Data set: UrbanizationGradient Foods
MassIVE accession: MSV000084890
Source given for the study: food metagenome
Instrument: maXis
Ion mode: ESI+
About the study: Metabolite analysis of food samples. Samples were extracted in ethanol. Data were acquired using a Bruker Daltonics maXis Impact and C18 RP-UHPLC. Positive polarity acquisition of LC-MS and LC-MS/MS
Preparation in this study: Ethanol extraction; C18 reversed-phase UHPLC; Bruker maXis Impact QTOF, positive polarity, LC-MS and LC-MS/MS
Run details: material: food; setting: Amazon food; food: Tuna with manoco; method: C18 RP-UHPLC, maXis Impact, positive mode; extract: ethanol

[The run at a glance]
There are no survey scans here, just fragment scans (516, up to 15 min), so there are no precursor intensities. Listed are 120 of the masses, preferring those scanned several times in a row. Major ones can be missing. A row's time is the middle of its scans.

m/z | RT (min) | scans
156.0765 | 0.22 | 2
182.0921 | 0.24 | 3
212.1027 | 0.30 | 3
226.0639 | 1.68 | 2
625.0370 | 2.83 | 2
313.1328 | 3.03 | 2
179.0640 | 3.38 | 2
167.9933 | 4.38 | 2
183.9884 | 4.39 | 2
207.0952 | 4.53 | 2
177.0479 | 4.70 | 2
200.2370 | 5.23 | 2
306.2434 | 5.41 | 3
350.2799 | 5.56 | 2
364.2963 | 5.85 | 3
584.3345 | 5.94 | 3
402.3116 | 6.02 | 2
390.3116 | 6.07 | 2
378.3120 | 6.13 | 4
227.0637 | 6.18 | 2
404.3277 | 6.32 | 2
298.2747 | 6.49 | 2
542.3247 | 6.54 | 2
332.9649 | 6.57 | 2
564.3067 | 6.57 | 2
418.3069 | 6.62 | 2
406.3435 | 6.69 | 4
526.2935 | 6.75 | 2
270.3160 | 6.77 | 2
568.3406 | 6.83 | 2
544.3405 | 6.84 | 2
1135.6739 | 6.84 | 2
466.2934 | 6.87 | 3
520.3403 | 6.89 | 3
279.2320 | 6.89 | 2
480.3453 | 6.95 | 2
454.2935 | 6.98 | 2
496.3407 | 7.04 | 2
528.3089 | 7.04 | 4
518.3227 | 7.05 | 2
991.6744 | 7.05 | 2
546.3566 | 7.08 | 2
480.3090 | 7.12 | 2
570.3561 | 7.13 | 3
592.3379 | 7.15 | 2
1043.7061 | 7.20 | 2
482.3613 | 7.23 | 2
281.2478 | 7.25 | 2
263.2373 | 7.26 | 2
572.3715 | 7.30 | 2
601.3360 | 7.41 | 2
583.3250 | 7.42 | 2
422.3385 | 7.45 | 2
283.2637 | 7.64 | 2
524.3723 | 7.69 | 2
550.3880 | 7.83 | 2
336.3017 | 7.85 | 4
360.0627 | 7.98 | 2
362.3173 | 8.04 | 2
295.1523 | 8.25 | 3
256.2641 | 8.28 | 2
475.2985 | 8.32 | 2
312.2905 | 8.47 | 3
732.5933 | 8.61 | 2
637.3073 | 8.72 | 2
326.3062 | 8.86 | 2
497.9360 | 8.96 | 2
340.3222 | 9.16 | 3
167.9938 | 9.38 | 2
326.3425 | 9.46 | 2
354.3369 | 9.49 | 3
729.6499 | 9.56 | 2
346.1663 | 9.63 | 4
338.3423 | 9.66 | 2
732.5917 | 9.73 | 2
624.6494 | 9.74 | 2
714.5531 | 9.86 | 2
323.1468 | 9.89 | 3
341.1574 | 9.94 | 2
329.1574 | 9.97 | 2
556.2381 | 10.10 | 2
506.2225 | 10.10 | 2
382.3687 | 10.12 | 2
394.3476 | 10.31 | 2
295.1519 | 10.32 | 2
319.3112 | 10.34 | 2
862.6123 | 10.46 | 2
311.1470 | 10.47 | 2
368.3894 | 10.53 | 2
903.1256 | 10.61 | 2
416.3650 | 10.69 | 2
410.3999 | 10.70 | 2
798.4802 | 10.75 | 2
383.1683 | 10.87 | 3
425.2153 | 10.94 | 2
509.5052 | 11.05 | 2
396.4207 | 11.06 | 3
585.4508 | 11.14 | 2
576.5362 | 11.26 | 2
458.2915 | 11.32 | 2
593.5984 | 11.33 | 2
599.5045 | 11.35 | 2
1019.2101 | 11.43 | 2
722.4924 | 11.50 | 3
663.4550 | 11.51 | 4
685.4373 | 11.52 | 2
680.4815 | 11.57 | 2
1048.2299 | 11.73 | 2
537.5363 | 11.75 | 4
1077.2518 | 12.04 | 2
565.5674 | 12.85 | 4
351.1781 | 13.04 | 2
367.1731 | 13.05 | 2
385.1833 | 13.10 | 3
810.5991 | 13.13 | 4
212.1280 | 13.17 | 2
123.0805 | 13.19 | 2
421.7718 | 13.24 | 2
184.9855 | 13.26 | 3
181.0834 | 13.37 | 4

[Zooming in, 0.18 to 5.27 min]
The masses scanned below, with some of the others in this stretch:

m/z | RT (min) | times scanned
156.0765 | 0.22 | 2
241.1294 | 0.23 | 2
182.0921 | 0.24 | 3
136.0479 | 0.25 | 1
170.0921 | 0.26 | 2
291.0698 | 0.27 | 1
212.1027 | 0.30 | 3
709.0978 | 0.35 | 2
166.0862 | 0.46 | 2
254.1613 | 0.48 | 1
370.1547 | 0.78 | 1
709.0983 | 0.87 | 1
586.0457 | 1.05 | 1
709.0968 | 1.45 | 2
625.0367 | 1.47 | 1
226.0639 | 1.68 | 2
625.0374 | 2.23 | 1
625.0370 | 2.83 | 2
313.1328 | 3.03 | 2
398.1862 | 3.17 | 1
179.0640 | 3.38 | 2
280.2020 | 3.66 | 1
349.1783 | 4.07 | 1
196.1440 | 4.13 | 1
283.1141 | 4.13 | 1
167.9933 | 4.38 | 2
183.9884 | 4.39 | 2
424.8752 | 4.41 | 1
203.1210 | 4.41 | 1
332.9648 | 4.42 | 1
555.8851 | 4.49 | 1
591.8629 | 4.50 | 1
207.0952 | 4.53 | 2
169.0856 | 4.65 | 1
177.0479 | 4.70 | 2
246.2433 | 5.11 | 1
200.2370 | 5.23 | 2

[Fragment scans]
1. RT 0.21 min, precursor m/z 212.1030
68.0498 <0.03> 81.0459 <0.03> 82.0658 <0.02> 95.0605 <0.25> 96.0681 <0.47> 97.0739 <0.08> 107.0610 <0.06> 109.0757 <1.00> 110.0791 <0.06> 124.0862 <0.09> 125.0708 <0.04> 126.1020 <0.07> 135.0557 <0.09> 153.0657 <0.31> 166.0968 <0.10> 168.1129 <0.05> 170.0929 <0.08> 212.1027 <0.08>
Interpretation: Likely N-Acetyl-3-methylhistidine, CC(=O)NC(Cc1cncn1C)C(=O)O (C9H13N3O3, [M+H]+). Likely class: Carboxylic acids and derivatives.
Peak assignments: 95.0605 C5H7N2+ (*Cc1cncn1C); 107.0610 C6H7N2+ (loss of C3H7NO3); 109.0757 C6H9N2+ (loss of C3H5NO3); 124.0862 C6H10N3+ (loss of C3H4O3); 126.1020 C6H12N3+ (loss of C3H2O3); 135.0557 C7H7N2O+ (loss of C2H7NO2); 153.0657 C7H9N2O2+ (*C(Cc1cncn1C)C(=O)O); 166.0968 C8H12N3O+ (loss of CH2O2); 168.1129 C8H14N3O+ (loss of CO2); 170.0929 C7H12N3O2+ (loss of C2H2O); 212.1027 C9H14N3O3+ (precursor)
Structure candidates for C9H13N3O3 [M+H]+, most likely first: 0.78 N-Acetyl-3-methylhistidine, CC(=O)NC(Cc1cncn1C)C(=O)O; 0.03 N-Acetyl-1-methyl-histidine, CC(=O)NC(Cc1cn(C)cn1)C(=O)O; 0.19 none of these

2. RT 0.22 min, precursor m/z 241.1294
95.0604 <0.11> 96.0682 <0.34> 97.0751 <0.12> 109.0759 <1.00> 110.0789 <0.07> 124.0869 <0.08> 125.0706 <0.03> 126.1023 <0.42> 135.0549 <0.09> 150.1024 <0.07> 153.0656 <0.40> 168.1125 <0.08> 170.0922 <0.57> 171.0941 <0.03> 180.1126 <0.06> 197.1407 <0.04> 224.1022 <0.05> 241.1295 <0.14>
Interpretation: Neutral formula C10H16N4O3 ([M+H]+); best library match Anserine, SMILES Cn1cncc1CC(NC(=O)CCN)C(=O)O. Class: Peptidomimetics.
Peak assignments: 95.0604 C5H7N2+ (*Cc1cncn1C); 109.0759 C6H9N2+ (loss of C4H8N2O3); 124.0869 C6H10N3+ (loss of C4H7NO3); 126.1023 C6H12N3+ (loss of C4H5NO3); 135.0549 C7H7N2O+ (loss of C3H10N2O2); 150.1024 C8H12N3+ (loss of C2H5NO3); 153.0656 C7H9N2O2+ (*C(Cc1cncn1C)C(=O)O); 168.1125 C8H14N3O+ (loss of C2H3NO2); 170.0922 C7H12N3O2+ (*NC(Cc1cncn1C)C(=O)O); 180.1126 C9H14N3O+ (loss of CH3NO2); 197.1407 C9H17N4O+ (loss of CO2); 224.1022 C10H14N3O3+ (loss of NH3); 241.1295 C10H17N4O3+ (precursor)

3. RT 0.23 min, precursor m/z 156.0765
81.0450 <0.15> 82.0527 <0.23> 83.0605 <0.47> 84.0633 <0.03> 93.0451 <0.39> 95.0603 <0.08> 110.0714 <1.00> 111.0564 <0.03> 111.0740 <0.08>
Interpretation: Putatively histidine (C6H9N3O2, [M+H]+): [nH]1cncc1CC(N)C(=O)O. Belongs to Organic acids and derivatives / Carboxylic acids and derivatives.
Peak assignments: 81.0450 C4H5N2+ (*Cc1cnc[nH]1); 83.0605 C4H7N2+ (*Cc1cnc[nH]1); 93.0451 C5H5N2+ (loss of CH5NO2); 95.0603 C5H7N2+ (loss of CH3NO2); 110.0714 C5H8N3+ histidine immonium

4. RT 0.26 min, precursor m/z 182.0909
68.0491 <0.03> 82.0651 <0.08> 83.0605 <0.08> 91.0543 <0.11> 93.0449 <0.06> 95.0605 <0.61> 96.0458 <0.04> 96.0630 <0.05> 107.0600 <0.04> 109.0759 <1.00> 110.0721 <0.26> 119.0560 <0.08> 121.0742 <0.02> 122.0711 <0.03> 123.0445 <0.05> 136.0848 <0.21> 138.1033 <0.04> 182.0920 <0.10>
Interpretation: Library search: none. No confident formula. Losses from the precursor: CH2O2 to 136.0848. Fragments with one fitting formula: 109.0759 C6H9N2+, 95.0605 C5H7N2+, 93.0449 C5H5N2+, 83.0605 C4H7N2+, 82.0651 C5H8N+.

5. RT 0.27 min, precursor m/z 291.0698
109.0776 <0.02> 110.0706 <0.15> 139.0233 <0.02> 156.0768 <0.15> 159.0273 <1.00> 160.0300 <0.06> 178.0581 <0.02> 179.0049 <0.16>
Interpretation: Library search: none. No confident formula. Losses from the precursor: C5H8O4 to 159.0273. Fragments with one fitting formula: 156.0768 C6H10N3O2+, 110.0706 C5H8N3+.

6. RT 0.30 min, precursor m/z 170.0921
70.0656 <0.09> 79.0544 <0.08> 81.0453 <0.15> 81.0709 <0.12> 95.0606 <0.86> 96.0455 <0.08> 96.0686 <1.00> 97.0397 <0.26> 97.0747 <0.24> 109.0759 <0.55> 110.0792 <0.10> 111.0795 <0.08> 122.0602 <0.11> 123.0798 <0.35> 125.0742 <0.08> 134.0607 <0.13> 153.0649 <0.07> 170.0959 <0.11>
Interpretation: Tentative: 3-methylhistidine (C7H11N3O2, [M+H]+), Cn1cncc1CC(N)C(=O)O, or a close isomer. The isomer 1-Methyl-L-histidine (Cn1cnc(CC(N)C(=O)O)c1) fits about as well. Compound class: Carboxylic acids and derivatives.
Peak assignments: 70.0656 C4H8N+ (loss of C3H4N2O2); 81.0453 C4H5N2+ (loss of C3H7NO2); 95.0606 C5H7N2+ (loss of C2H5NO2); 109.0759 C6H9N2+ (loss of CH3NO2)

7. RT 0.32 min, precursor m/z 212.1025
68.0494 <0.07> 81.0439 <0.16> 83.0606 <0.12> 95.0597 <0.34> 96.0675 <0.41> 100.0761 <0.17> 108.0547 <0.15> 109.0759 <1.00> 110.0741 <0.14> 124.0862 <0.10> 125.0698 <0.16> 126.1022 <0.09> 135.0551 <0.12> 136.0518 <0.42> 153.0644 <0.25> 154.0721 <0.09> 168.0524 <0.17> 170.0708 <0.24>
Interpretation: Likely N-Acetyl-3-methylhistidine, CC(=O)NC(Cc1cncn1C)C(=O)O (C9H13N3O3, [M+H]+). Likely class: Carboxylic acids and derivatives.
Peak assignments: 68.0494 C4H6N+ (loss of C5H8N2O3); 81.0439 C4H5N2+ (*c1cncn1C); 83.0606 C4H7N2+ (*c1cncn1C); 95.0597 C5H7N2+ (*Cc1cncn1C); 100.0761 C5H10NO+ (loss of C4H4N2O2); 109.0759 C6H9N2+ (loss of C3H5NO3); 124.0862 C6H10N3+ (loss of C3H4O3); 126.1022 C6H12N3+ (loss of C3H2O3); 135.0551 C7H7N2O+ (loss of C2H7NO2); 136.0518 C8H8O2+•; 168.0524 C7H8N2O3+•
Structure candidates for C9H13N3O3 [M+H]+, most likely first: 0.73 N-Acetyl-3-methylhistidine, CC(=O)NC(Cc1cncn1C)C(=O)O; 0.03 N-Acetyl-1-methyl-histidine, CC(=O)NC(Cc1cn(C)cn1)C(=O)O; 0.24 none of these

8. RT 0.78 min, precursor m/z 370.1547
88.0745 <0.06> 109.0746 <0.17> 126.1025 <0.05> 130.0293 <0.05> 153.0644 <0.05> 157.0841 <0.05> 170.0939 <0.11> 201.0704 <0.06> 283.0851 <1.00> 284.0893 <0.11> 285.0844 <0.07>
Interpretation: Likely formula C15H23N5O4S ([M+H]+, ion C15H24N5O4S+). Likely class: Carboxylic acids and derivatives.
Peak assignments: 126.1025 C6H12N3+; 283.0851 C11H15N4O3S+ (loss of C4H9NO)
Structure candidates for C15H23N5O4S [M+H]+, most likely first: 0.21 Cn1cncc1CC(NC(=O)CCNC(=S)N1CCOCC1)C(=O)O (in silico); 0.79 none of these

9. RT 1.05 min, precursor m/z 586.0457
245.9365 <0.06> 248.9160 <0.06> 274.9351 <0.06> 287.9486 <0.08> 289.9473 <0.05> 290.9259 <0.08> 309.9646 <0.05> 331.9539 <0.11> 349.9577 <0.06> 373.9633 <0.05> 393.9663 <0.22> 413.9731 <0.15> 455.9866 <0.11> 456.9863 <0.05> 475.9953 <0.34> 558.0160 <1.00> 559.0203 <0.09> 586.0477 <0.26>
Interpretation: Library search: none. Formula candidates: C15H23N3NaO16P2+ 0.64. Top candidate: [M+Na]+ of C15H23N3O16P2. Under C15H23N3NaO16P2+: peaks explained: 558.0160 C13H19N3NaO16P2+, 290.9259 C4HN2NaO10P+. Losses from the precursor: C2H4 to 558.0160.

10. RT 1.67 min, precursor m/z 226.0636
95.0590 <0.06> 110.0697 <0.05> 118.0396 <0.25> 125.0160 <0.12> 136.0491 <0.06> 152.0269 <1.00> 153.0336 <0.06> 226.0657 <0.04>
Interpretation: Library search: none. Formula candidates: C11H13ClNO2+ 0.13. Fragments with one fitting formula: 118.0396 C6H4N3+.

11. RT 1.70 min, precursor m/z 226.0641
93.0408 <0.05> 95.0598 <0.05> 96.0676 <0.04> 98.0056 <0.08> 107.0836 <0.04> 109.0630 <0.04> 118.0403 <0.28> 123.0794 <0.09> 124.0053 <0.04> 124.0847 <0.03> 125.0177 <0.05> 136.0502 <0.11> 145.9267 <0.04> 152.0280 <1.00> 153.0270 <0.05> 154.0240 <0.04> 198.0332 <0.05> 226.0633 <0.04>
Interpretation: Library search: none. Formula candidates: C9H12N3O2S+ 0.43.

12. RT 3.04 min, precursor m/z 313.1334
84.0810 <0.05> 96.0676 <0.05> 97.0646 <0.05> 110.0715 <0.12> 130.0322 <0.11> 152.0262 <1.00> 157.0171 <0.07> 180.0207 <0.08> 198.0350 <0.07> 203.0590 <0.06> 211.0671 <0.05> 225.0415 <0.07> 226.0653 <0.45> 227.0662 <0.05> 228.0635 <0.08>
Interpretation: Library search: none. Formula candidates: C13H21N4O3S+ 0.48. Fragments with one fitting formula: 110.0715 C5H8N3+, 84.0810 C5H10N+.

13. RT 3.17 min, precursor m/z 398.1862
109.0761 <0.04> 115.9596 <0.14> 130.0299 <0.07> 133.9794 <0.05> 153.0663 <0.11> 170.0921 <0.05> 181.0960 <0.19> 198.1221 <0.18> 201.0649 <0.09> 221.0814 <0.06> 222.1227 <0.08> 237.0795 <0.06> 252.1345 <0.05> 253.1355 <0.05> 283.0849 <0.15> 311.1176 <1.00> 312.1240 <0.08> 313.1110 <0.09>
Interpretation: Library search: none. No confident formula. Fragments with one fitting formula: 170.0921 C7H12N3O2+, 153.0663 C7H9N2O2+.

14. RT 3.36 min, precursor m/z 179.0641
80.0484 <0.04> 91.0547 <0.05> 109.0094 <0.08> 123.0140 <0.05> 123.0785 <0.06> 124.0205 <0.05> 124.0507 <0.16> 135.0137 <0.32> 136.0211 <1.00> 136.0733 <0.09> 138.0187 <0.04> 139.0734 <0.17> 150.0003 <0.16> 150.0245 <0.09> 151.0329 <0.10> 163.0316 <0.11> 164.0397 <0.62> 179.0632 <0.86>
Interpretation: Tentative composition C9H11N2S+. This spectrum alone may not be enough to confirm it.
Peak assignments: 91.0547 C7H7+ (loss of C2H4N2S); 135.0137 C7H5NS+•; 136.0211 C7H6NS+ (loss of C2H5N); 151.0329 C7H7N2S+ (loss of C2H4); 163.0316 C8H7N2S+ (loss of CH4); 164.0397 C8H8N2S+•; 179.0632 C9H11N2S+ (precursor)
Structure candidates for C9H10N2S [M+H]+, most likely first: 0.47 N,N-dimethyl-1,3-benzothiazol-2-amine, CN(C)c1nc2ccccc2s1; 0.53 none of these

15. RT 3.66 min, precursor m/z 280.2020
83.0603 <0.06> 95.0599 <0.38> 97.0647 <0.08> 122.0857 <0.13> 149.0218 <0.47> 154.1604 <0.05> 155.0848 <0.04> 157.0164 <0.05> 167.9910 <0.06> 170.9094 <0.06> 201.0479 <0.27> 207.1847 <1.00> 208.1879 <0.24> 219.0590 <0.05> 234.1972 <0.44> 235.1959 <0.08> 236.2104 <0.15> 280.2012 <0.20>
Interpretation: Likely formula C15H25N3O2 ([M+H]+, ion C15H26N3O2+).
Peak assignments: 83.0603 C4H7N2+ (loss of C11H19NO2); 95.0599 C5H7N2+ (loss of C10H19NO2); 155.0848 C12H11+; 207.1847 C13H23N2+ (loss of C2H3NO2); 234.1972 C14H24N3+ (loss of CH2O2); 280.2012 C15H26N3O2+ (precursor)
Structure candidates for C15H25N3O2 [M+H]+, most likely first: 0.18 CCCCCCCCC1NC(C(=O)O)Cc2[nH]cnc21 (in silico); 0.04 CCCCCCCC1NC(C(=O)O)Cc2c1ncn2C (in silico); 0.78 none of these

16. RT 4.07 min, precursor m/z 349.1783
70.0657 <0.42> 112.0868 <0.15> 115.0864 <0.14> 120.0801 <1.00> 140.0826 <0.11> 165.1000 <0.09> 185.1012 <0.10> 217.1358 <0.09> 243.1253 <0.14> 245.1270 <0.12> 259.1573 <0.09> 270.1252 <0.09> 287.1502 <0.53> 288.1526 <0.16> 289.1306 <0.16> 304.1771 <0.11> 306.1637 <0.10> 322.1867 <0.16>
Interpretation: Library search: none. No confident formula. Fragments with one fitting formula: 120.0801 C8H10N+, 115.0864 C5H11N2O+, 112.0868 C5H10N3+, 70.0657 C4H8N+.

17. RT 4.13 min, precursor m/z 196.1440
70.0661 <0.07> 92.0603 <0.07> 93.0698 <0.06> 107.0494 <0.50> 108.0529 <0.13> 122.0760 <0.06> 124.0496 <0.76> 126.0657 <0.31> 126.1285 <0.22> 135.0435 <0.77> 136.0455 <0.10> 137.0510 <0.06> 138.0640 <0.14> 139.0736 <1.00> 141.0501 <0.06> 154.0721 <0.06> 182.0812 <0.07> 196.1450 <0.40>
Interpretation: Tentative composition C10H18N3O+. This spectrum alone may not be enough to confirm it.
Peak assignments: 70.0661 C4H8N+ (loss of C6H10N2O); 93.0698 C7H9+ (loss of C3H9N3O); 107.0494 C7H7O+ (loss of C3H11N3); 126.0657 C5H8N3O+ (loss of C5H10); 126.1285 C8H16N+ (loss of C2H2N2O); 139.0736 C6H9N3O+•; 196.1450 C10H18N3O+ (precursor)
Structure candidates for C10H17N3O [M+H]+, most likely first: 0.11 CCCCCC=C1C(=O)NC(=N)N1C (in silico); 0.04 4-[[methyl(pentyl)amino]methylidene]-1H-imidazol-5-one, CCCCCN(C)C=C1N=CNC1=O; 0.03 2-amino-4-methyl-5-(3-methylbutyl)-1H-pyrimidin-6-one, Cc1nc(N)[nH]c(=O)c1CCC(C)C; 0.82 none of these

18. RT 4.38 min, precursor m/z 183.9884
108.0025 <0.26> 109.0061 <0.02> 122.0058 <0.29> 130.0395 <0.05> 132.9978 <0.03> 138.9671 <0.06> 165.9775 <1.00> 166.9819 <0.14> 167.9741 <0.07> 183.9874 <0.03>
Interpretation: Tentatively 2-hydroxysulfanyl-1,3-benzothiazole, OSc1nc2ccccc2s1 (C7H5NOS2, [M+H]+).
Peak assignments: 108.0025 C6H4S+•; 122.0058 C6H4NS+ (loss of CH2OS); 165.9775 C7H4NS2+ (loss of H2O); 183.9874 C7H6NOS2+ (precursor)
Structure candidates for C7H5NOS2 [M+H]+, most likely first: 0.60 2-hydroxysulfanyl-1,3-benzothiazole, OSc1nc2ccccc2s1; 0.40 none of these

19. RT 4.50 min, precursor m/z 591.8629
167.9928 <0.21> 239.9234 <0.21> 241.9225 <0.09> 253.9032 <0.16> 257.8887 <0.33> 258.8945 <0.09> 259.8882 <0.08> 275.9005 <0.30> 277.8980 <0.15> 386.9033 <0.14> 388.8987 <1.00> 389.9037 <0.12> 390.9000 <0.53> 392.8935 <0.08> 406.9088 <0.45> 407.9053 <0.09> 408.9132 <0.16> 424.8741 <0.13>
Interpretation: Likely inorganic or metal-containing ion.

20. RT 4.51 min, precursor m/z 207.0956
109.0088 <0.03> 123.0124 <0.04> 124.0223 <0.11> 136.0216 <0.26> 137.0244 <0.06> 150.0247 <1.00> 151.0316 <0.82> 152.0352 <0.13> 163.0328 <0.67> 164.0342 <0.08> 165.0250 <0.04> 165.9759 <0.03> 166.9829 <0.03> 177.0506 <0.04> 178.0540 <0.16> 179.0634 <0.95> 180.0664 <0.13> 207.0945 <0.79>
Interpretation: Tentative composition C11H15N2S+. This spectrum alone may not be enough to confirm it.
Peak assignments: 124.0223 C6H6NS+ (loss of C5H9N); 136.0216 C7H6NS+ (loss of C4H9N); 150.0247 C7H6N2S+•; 151.0316 C7H7N2S+ (loss of C4H8); 163.0328 C8H7N2S+ (loss of C3H8); 179.0634 C9H11N2S+ (loss of C2H4); 207.0945 C11H15N2S+ (precursor)
Structure candidates for C11H14N2S [M+H]+, most likely first: 0.46 N,N-diethyl-1,3-benzothiazol-2-amine, CCN(CC)c1nc2ccccc2s1; 0.54 none of these

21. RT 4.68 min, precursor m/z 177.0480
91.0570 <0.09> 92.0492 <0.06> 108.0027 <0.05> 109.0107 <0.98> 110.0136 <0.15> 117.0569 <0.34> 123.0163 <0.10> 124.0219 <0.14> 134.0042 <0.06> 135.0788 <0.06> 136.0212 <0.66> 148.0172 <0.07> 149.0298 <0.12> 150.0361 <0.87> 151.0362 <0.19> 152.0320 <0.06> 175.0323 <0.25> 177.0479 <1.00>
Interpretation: Ion formula C9H9N2S+; adduct and structure open. Likely class: Benzothiazoles. May be an in-source fragment.
Peak assignments: 92.0492 C6H6N+ (loss of C3H3NS); 109.0107 C6H5S+ (loss of C3H4N2); 117.0569 C8H7N+•; 124.0219 C6H6NS+ (loss of C3H3N); 136.0212 C7H6NS+ (loss of C2H3N); 149.0298 C8H7NS+•; 177.0479 C9H9N2S+ (precursor)

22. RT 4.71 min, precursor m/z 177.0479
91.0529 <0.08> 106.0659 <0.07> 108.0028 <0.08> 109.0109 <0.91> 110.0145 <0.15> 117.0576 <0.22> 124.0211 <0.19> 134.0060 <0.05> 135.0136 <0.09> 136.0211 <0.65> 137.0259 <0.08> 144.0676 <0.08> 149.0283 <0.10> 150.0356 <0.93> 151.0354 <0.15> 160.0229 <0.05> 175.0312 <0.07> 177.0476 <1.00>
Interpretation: Ion formula C9H9N2S+; adduct and structure open. Likely class: Benzothiazoles. May be an in-source fragment.
Peak assignments: 106.0659 C7H8N+ (loss of C2HNS); 109.0109 C6H5S+ (loss of C3H4N2); 117.0576 C8H7N+•; 124.0211 C6H6NS+ (loss of C3H3N); 134.0060 C7H4NS+ (loss of C2H5N); 136.0211 C7H6NS+ (loss of C2H3N); 177.0476 C9H9N2S+ (precursor)

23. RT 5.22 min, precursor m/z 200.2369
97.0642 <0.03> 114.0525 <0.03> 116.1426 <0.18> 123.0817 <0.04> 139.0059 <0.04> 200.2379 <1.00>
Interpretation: Ion formula C13H30N+; adduct and structure open. This scan alone may not settle the call.
Peak assignments: 116.1426 C7H18N+ (loss of C6H12); 200.2379 C13H30N+ (precursor)

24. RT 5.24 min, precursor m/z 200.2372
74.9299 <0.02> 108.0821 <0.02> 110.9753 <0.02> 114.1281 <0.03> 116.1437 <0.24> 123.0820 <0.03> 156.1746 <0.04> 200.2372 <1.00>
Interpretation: Ion formula C13H30N+; adduct and structure open. Likely class: Organonitrogen compounds.
Peak assignments: 114.1281 C7H16N+ (loss of C6H14); 116.1437 C7H18N+ (loss of C6H12); 156.1746 C10H22N+ (loss of C3H8); 200.2372 C13H30N+ (precursor)

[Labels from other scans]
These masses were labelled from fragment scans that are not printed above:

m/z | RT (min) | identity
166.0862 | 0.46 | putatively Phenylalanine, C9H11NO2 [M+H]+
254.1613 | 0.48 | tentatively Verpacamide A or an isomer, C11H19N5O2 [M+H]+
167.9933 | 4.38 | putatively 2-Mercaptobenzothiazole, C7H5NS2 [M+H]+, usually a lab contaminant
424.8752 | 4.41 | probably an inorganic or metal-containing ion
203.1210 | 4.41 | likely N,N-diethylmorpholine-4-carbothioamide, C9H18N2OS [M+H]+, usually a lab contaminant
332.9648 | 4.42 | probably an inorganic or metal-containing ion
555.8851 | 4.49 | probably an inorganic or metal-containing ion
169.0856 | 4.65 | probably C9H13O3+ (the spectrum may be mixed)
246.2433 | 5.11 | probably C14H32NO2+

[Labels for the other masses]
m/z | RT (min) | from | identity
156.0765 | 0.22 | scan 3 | putatively histidine, C6H9N3O2 [M+H]+
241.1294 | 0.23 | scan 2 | putatively Anserine, C10H16N4O3 [M+H]+
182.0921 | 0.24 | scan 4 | unknown
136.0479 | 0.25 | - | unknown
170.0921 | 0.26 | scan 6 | tentatively 3-methylhistidine or an isomer, C7H11N3O2 [M+H]+
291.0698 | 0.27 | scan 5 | unknown
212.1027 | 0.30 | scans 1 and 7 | likely N-Acetyl-3-methylhistidine, C9H13N3O3 [M+H]+
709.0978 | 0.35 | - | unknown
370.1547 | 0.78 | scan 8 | probably C15H23N5O4S [M+H]+
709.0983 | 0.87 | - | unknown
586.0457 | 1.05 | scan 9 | unknown
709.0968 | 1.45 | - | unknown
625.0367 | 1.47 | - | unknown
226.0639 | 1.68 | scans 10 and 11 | unknown
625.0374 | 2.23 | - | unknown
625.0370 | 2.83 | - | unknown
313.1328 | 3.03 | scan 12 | unknown
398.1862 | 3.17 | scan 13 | unknown
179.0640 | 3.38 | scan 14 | tentatively C9H11N2S+
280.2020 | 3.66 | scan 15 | probably C15H25N3O2 [M+H]+
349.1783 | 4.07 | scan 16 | unknown
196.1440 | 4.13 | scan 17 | tentatively C10H18N3O+
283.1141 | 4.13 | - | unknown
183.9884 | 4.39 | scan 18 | tentatively 2-hydroxysulfanyl-1,3-benzothiazole, C7H5NOS2 [M+H]+, usually a lab contaminant
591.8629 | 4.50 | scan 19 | probably an inorganic or metal-containing ion
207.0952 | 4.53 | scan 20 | tentatively C11H15N2S+
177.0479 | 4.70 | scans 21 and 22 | C9H9N2S+
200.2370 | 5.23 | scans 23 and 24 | probably C13H30N+